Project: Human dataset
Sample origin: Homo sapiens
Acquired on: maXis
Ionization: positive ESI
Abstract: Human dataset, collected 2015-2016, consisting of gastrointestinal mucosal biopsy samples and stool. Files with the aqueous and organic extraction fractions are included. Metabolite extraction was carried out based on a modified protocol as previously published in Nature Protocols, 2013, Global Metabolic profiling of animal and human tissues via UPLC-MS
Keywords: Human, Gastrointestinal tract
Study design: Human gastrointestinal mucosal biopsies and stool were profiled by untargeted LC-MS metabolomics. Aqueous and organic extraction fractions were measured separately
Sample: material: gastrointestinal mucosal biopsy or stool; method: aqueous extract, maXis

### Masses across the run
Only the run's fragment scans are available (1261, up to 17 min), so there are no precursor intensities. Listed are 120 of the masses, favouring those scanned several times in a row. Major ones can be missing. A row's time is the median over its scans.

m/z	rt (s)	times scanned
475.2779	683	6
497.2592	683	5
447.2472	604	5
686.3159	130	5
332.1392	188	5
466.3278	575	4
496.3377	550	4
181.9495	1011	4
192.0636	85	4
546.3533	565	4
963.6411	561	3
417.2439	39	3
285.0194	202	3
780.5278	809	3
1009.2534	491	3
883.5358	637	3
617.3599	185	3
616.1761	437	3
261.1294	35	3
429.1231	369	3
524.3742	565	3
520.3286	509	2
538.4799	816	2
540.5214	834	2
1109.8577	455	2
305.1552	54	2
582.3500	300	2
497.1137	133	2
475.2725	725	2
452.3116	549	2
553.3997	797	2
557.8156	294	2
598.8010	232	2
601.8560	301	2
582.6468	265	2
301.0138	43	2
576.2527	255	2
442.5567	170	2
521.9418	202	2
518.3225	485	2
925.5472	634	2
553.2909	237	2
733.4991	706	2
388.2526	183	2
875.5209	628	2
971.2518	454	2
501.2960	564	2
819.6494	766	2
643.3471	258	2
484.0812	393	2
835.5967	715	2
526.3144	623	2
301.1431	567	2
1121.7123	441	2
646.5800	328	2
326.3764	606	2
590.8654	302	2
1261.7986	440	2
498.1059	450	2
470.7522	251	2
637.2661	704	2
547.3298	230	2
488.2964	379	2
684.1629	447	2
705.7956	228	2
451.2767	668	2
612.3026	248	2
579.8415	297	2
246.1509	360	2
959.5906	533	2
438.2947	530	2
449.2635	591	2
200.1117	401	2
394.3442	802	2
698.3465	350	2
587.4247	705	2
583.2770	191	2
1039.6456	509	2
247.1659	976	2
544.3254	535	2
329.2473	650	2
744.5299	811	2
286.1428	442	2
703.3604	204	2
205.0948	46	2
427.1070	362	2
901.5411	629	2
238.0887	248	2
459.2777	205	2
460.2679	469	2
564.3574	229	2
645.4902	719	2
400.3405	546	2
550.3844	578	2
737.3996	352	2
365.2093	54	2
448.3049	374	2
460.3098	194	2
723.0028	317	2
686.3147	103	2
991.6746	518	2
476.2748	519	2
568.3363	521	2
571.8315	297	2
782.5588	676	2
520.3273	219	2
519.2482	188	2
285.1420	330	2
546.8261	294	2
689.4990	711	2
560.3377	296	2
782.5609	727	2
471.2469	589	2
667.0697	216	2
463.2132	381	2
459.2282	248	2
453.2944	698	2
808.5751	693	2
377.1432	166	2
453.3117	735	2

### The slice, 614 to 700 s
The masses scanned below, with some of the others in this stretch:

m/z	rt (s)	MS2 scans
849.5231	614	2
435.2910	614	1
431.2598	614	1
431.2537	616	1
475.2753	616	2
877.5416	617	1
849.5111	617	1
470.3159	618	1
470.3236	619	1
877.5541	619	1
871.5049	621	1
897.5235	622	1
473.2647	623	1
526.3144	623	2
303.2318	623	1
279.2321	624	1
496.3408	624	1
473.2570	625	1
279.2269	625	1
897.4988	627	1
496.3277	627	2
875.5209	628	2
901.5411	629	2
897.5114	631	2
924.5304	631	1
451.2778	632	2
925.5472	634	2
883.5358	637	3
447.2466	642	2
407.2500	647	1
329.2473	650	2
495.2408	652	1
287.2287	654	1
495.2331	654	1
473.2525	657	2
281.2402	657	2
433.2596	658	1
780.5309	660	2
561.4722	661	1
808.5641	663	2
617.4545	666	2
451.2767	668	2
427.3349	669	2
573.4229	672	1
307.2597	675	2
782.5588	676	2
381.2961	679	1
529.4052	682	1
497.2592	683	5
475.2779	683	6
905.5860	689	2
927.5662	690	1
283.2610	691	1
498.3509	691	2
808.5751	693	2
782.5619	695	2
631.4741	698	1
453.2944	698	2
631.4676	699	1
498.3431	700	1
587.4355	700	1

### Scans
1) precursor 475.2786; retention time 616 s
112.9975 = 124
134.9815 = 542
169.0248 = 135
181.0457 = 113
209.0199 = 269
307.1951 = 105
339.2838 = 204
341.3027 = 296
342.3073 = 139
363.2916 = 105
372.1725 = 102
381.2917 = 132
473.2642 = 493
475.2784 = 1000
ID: [M+Na]+ of C22H45O7P; a weak lead is CCCCCCCCCCCCCCCCCC(=O)OCC(O)COP(=O)(O)OC or something close to it. A better scan would help confirm this. Estimated probability 0.61.
Peak assignments:
475.2784: C22H45NaO7P+ precursor
381.2917: C21H42NaO4+
341.3027: C21H41O3+
134.9815: CH5NaO4P+

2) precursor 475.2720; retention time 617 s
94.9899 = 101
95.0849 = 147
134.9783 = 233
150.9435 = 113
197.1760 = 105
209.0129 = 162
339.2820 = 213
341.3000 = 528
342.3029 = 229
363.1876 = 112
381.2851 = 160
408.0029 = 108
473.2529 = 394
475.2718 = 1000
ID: Tentative composition C21H39N4O8+. The call may need more than this one scan. Estimated probability 0.69.
Peak assignments:
475.2718: C21H39N4O8+ precursor
197.1760: C10H21N4+
95.0849: C7H11+

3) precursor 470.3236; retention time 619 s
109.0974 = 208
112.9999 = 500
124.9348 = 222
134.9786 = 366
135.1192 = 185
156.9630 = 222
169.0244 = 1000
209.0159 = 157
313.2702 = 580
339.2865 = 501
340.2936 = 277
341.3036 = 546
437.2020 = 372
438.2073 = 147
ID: Comes out with scan 1, and the two masses fit one molecule, C22H45O7P, as [M+Na]+ there and [M+NH4]+ here. The ion is then C22H49NO7P+.
Chance of each structure for C22H45O7P [M+NH4]+:
CCCCCCCCCCCCCCCCCC(=O)OCC(O)COP(=O)(O)OC: 34%
not listed: 66%
Peak assignments:
341.3036: C21H41O3+
339.2865: C21H39O3+
313.2702: C19H37O3+
169.0244: C4H10O5P+
112.9999: CH6O4P+

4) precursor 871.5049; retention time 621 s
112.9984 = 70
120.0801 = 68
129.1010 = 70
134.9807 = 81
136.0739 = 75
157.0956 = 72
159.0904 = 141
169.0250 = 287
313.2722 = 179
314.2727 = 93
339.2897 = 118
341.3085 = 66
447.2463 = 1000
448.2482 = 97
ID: Tentative composition C40H82NaO14P2+. This ion alone may not settle the call. Estimated probability 0.61.
Peak assignments:
313.2722: C19H37O3+
134.9807: CH5NaO4P+

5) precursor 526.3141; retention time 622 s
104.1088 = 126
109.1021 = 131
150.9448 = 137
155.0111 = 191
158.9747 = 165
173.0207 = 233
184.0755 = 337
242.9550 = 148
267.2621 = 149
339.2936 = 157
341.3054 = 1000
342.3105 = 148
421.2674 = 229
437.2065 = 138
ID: A weak lead: LPS 18:0, C24H48NO9P, [M+H]+. Estimated probability 0.59.
Peak assignments:
421.2674: C21H42O6P+
341.3054: C21H41O3+
184.0755: C12H10NO+
109.1021: C8H13+

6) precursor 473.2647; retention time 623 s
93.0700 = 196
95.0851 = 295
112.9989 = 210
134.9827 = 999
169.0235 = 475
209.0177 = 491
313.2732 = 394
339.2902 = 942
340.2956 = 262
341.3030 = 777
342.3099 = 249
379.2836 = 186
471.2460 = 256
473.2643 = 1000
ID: Tentative composition C22H43NaO7P+. Estimated probability 0.56.
Chance of each structure for C22H43O7P [M+Na]+:
CCCCCCCCC=CCCCCCCCC(=O)OCC(O)COP(=O)(O)OC: 27%
(2-methoxy-3-phosphonooxypropyl) (Z)-octadec-9-enoate, CCCCCCCCC=CCCCCCCCC(=O)OCC(COP(=O)(O)O)OC: 14%
CCCCCCCCC=CCCCCCCCC(=O)OC(CO)COP(=O)(O)OC: 3%
not listed: 56%
Peak assignments:
473.2643: C22H43NaO7P+ precursor
379.2836: C21H40NaO4+
341.3030: C21H41O3+
339.2902: C21H39O3+
313.2732: C19H37O3+
95.0851: C7H11+
93.0700: C7H9+

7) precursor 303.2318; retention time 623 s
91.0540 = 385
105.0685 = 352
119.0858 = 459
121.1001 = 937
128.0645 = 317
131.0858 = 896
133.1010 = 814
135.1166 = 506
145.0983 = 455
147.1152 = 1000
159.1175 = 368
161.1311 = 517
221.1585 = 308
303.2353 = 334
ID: The ion is C20H31O2+. Estimated probability 1.00.
Peak assignments:
161.1311: C12H17+
159.1175: C12H15+
147.1152: C11H15+
135.1166: C10H15+
133.1010: C10H13+
131.0858: C10H11+
121.1001: C9H13+
119.0858: C9H11+
105.0685: C8H9+
91.0540: C7H7+

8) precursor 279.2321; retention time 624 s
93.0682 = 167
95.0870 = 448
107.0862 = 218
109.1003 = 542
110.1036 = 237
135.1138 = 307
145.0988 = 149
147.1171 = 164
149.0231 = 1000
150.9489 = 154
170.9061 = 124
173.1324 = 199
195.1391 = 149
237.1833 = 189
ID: Tentative composition C18H31O2+. Some main peaks are unassigned, so the spectrum may be mixed.

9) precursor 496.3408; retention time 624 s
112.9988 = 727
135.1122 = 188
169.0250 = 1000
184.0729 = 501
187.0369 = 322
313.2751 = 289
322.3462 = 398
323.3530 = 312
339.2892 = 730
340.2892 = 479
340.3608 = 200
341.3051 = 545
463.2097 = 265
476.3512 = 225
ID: Ranked ion formulas (unconfirmed): C24H51NO7P+ 0.18.

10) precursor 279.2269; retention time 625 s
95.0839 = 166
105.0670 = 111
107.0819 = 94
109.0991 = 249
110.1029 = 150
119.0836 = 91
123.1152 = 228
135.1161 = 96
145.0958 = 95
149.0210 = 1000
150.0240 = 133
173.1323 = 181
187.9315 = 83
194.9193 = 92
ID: No annotation.

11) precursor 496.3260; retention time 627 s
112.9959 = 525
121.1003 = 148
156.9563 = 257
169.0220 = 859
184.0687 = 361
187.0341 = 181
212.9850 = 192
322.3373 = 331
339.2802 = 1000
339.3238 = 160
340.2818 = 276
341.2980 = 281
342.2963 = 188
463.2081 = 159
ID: Tentative composition C27H46NO7+. The call may need more than this one scan. Some main peaks are unassigned, so the spectrum may be mixed.

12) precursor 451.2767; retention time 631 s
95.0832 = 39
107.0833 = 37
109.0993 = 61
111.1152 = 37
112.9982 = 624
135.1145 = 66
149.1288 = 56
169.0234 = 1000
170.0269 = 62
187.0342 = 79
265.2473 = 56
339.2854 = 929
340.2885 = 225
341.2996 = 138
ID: [M+H]+ of C22H43O7P; a weak lead is CCCCCCCCC=CCCCCCCCC(=O)OCC(O)COP(=O)(O)OC or something close to it. Estimated probability 0.52.
Peak assignments:
341.2996: C21H41O3+
339.2854: C21H39O3+
187.0342: C4H12O6P+
169.0234: C4H10O5P+
135.1145: C10H15+
112.9982: CH6O4P+
109.0993: C8H13+

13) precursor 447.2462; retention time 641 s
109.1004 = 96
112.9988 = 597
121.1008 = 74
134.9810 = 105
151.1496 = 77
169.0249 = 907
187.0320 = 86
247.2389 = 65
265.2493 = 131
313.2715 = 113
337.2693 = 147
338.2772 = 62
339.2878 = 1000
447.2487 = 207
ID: Tentative composition C20H41NaO7P+. The call may need more than this one scan. Estimated probability 0.59.
Chance of each structure for C20H41O7P [M+Na]+:
CCCCCCCCCCCCCCCC(=O)OCC(O)COP(=O)(O)OC: 33%
not listed: 67%
Peak assignments:
447.2487: C20H41NaO7P+ precursor
339.2878: C19H40NaO3+
337.2693: C19H38NaO3+
313.2715: C19H37O3+
134.9810: CH5NaO4P+
121.1008: C9H13+
109.1004: C8H13+

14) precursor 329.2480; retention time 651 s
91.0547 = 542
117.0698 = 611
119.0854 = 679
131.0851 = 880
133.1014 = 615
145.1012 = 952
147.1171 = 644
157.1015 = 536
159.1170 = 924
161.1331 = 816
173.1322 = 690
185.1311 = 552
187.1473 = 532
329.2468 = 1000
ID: The ion is C22H33O2+. Estimated probability 1.00.
Peak assignments:
329.2468: C22H33O2+ precursor
187.1473: C14H19+
185.1311: C14H17+
173.1322: C13H17+
161.1331: C12H17+
159.1170: C12H15+
157.1015: C12H13+
147.1171: C11H15+
145.1012: C11H13+
133.1014: C10H13+
131.0851: C10H11+
119.0854: C9H11+
117.0698: C9H9+
91.0547: C7H7+

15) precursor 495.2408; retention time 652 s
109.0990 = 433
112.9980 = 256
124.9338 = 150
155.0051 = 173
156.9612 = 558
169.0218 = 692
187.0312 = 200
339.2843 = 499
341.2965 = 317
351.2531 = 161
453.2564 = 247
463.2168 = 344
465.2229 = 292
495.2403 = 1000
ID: Precursor loses CH4O to 463.2168. Small ions: 169.0218 C6H5N2O4+.

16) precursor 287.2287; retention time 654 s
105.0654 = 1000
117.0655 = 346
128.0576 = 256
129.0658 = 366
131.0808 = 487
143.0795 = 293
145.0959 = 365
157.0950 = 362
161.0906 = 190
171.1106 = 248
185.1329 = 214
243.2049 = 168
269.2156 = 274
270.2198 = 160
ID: Precursor loses H2O to 269.2156.

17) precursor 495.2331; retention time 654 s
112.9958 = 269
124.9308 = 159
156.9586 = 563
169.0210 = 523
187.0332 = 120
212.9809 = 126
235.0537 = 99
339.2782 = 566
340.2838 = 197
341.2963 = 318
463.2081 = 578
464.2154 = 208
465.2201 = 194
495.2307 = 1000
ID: Precursor loses CH2O to 465.2201, CH4O to 463.2081.

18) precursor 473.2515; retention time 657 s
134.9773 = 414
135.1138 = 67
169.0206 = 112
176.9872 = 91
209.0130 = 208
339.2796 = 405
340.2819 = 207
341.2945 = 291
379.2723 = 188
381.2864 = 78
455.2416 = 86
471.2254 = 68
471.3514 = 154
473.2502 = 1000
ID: Precursor loses H2O to 455.2416.

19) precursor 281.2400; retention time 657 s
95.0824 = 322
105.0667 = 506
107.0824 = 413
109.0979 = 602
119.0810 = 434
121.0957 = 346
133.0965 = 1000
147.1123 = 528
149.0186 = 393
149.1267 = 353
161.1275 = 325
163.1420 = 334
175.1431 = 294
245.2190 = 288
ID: Precursor loses 2 H2O to 245.2190. Small ions: 163.1420 C7H19N2O2+.

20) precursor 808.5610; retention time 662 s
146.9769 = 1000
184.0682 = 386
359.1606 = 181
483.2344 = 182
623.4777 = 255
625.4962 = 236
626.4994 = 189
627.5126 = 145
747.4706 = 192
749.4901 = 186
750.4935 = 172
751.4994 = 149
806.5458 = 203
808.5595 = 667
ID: Tentative composition C42H83NO11P+. The call may need more than this one scan. Estimated probability 0.61.
Chance of each structure for C42H82NO11P [M+H]+:
CCCCCCCCCCCCCCCC(=O)OCC(COP(=O)([O-])OCC[N+](C)(C)C)OC(=O)CCCCCCCC1OOC(CCCCCCCC)O1: 18%
not listed: 82%
Peak assignments:
808.5595: C42H83NO11P+ precursor
751.4994: C39H76O11P+
750.4935: C38H73NO11P+
749.4901: C39H74O11P+
623.4777: C37H67O7+
483.2344: C21H40O10P+

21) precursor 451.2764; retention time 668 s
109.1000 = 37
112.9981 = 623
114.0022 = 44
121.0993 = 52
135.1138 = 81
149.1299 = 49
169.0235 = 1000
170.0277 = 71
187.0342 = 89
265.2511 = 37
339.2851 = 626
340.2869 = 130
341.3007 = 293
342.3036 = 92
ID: [M+H]+ of C22H43O7P; a weak lead is CCCCCCCCC=CCCCCCCCC(=O)OCC(O)COP(=O)(O)OC or something close to it. Estimated probability 0.51. Class: Glycerophospholipids.
Peak assignments:
341.3007: C21H41O3+
339.2851: C21H39O3+
187.0342: C4H12O6P+
169.0235: C4H10O5P+
149.1299: C11H17+
121.0993: C9H13+
112.9981: CH6O4P+

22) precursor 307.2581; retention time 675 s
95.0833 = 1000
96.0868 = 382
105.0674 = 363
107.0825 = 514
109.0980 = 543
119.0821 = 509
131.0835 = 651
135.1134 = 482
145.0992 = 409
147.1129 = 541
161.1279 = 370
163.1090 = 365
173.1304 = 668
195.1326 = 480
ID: Ranked ion formulas (unconfirmed): C15H35N2O4+ 0.17.

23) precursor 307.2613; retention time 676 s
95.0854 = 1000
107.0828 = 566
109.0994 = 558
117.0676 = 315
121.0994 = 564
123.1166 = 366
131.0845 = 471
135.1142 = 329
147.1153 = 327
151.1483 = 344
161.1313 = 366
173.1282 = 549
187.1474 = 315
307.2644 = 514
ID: A weak lead: FA 20:3, C20H34O2, [M+H]+. Estimated probability 0.52.
Peak assignments:
307.2644: C20H35O2+ precursor
161.1313: C12H17+
151.1483: C11H19+
147.1153: C11H15+
131.0845: C10H11+
123.1166: C9H15+
121.0994: C9H13+
117.0676: C9H9+
109.0994: C8H13+
95.0854: C7H11+

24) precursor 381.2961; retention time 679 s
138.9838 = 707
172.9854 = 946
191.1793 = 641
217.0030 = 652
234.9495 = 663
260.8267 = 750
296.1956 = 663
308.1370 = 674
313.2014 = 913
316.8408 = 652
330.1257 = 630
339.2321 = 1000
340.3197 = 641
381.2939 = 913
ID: Tentative composition C21H42NaO4+. May be an in-source fragment. Some main peaks are unassigned, so the spectrum may be mixed.

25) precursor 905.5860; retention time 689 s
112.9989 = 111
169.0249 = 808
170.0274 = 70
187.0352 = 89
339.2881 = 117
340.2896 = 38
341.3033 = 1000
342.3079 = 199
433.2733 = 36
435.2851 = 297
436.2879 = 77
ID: The ion is C44H91O14P2+. Estimated probability 0.92.
Peak assignments:
341.3033: C21H41O3+
339.2881: C21H39O3+
187.0352: C4H12O6P+
169.0249: C4H10O5P+
112.9989: CH6O4P+

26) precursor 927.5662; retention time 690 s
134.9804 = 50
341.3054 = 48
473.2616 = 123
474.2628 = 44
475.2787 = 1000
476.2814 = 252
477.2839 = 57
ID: Tentative composition C44H90NaO14P2+. Estimated probability 0.88. Class: Glycerophospholipids.
Peak assignments:
341.3054: C21H41O3+
134.9804: CH5NaO4P+

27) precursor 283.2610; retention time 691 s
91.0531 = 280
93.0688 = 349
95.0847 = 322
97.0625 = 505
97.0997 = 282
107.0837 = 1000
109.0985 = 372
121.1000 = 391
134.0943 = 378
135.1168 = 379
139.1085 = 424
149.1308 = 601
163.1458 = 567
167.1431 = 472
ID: The ion is C18H35O2+. A better scan would help confirm this. Estimated probability 0.95.
Peak assignments:
167.1431: C11H19O+
149.1308: C11H17+
135.1168: C10H15+
121.1000: C9H13+
107.0837: C8H11+
97.0997: C7H13+
95.0847: C7H11+
93.0688: C7H9+
91.0531: C7H7+

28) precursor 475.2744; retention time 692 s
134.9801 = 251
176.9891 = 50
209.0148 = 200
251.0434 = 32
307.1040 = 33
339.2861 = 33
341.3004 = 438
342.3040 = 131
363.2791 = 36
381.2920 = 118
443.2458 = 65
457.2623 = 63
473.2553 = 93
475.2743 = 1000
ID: C22H45NaO7P+; most likely C22H45O7P as [M+Na]+. No structure assigned. Estimated probability 0.93. Class: Glycerophospholipids.
Chance of each structure for C22H45O7P [M+Na]+:
CCCCCCCCCCCCCCCCCC(=O)OCC(O)COP(=O)(O)OC: 51%
CCCCCCCCCCCCCCCCCC(=O)OC(CO)COP(=O)(O)OC (in silico): 4%
not listed: 45%
Peak assignments:
475.2743: C22H45NaO7P+ precursor
457.2623: C22H43NaO6P+
381.2920: C21H42NaO4+
341.3004: C21H41O3+
134.9801: CH5NaO4P+

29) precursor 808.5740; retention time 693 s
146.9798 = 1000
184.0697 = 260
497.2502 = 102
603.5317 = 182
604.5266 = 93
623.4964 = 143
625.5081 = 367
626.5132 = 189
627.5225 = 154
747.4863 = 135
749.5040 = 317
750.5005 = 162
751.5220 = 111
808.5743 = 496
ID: Precursor loses C3H9N to 749.5040.

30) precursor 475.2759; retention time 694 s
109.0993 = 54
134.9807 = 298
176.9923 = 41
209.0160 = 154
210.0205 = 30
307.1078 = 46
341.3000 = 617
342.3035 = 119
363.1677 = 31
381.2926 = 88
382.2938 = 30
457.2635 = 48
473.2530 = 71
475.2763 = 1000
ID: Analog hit: LPA 18:0 | [M+Na]+ | delta +14.0157 | +CH2. 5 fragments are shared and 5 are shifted. So [M+Na]+ of C22H45O7P. Treat the relationship as a lead only.
Peak assignments:
475.2763: C22H45NaO7P+ precursor
457.2635: C22H43NaO6P+
381.2926: C21H42NaO4+
341.3000: C21H41O3+
134.9807: CH5NaO4P+

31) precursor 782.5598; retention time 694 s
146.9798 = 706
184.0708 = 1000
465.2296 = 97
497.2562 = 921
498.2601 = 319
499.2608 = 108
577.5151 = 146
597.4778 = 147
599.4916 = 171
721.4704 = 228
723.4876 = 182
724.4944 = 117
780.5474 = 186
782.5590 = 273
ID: Tentative composition C42H82NNaO8P+. Estimated probability 0.59.
Peak assignments:
782.5590: C42H82NNaO8P+ precursor
723.4876: C39H73NaO8P+
497.2562: C24H43NaO7P+
146.9798: C2H5NaO4P+

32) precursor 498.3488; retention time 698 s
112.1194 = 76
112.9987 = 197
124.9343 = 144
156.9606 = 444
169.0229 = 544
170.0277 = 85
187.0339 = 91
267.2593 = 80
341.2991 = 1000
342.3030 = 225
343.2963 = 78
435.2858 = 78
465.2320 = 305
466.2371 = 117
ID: No confident match or formula.

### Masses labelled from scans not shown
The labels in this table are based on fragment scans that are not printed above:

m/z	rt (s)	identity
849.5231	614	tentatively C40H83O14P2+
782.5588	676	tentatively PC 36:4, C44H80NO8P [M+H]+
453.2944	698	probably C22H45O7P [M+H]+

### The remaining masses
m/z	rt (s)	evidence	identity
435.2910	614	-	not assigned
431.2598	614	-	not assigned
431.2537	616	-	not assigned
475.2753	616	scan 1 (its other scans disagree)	tentatively CCCCCCCCCCCCCCCCCC(=O)OCC(O)COP(=O)(O)OC or an isomer, C22H45O7P [M+Na]+
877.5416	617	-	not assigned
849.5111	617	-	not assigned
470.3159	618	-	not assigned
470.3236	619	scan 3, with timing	probably [M+NH4]+ of the molecule that gives 475.2753 (tentatively CCCCCCCCCCCCCCCCCC(=O)OCC(O)COP(=O)(O)OC or an isomer)
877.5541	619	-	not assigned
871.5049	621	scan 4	tentatively C40H82NaO14P2+
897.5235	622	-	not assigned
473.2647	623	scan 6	tentatively C22H43NaO7P+
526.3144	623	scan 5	tentatively LPS 18:0, C24H48NO9P [M+H]+
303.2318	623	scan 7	C20H31O2+
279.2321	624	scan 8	tentatively C18H31O2+ (the spectrum may be mixed)
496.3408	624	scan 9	not assigned
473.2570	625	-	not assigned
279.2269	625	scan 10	not assigned
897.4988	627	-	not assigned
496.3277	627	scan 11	tentatively C27H46NO7+ (the spectrum may be mixed)
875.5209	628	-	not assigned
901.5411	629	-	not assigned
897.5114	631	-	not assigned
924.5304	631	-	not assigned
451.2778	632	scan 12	tentatively CCCCCCCCC=CCCCCCCCC(=O)OCC(O)COP(=O)(O)OC or an isomer, C22H43O7P [M+H]+
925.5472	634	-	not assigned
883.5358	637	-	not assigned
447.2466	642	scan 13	tentatively C20H41NaO7P+
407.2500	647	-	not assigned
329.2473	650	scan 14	C22H33O2+
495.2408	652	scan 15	not assigned
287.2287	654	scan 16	not assigned
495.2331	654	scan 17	not assigned
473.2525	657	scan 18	not assigned
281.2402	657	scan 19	not assigned
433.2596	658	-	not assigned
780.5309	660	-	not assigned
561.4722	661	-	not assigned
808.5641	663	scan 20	tentatively C42H83NO11P+
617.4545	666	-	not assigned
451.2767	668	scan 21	tentatively CCCCCCCCC=CCCCCCCCC(=O)OCC(O)COP(=O)(O)OC or an isomer, C22H43O7P [M+H]+
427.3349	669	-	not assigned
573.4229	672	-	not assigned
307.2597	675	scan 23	tentatively FA 20:3, C20H34O2 [M+H]+
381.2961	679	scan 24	tentatively C21H42NaO4+ (the spectrum may be mixed)
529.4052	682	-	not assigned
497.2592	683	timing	probably [M+2Na-H]+ of the molecule that gives 475.2779 (C22H45O7P)
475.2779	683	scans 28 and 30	probably C22H45O7P [M+Na]+
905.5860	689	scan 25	C44H91O14P2+
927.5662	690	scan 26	tentatively C44H90NaO14P2+
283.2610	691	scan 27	probably C18H35O2+
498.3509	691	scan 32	not assigned
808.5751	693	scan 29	not assigned
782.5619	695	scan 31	tentatively C42H82NNaO8P+
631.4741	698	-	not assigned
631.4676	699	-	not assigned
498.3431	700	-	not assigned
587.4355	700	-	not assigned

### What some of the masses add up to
- At 616 s, 2 masses probably come from one molecule, tentatively CCCCCCCCCCCCCCCCCC(=O)OCC(O)COP(=O)(O)OC or an isomer (C22H45O7P): 475.2753 [M+Na]+ and 470.3236 [M+NH4]+.
- At 683 s, 2 masses probably come from one molecule, C22H45O7P: 475.2779 [M+Na]+ and 497.2592 [M+2Na-H]+.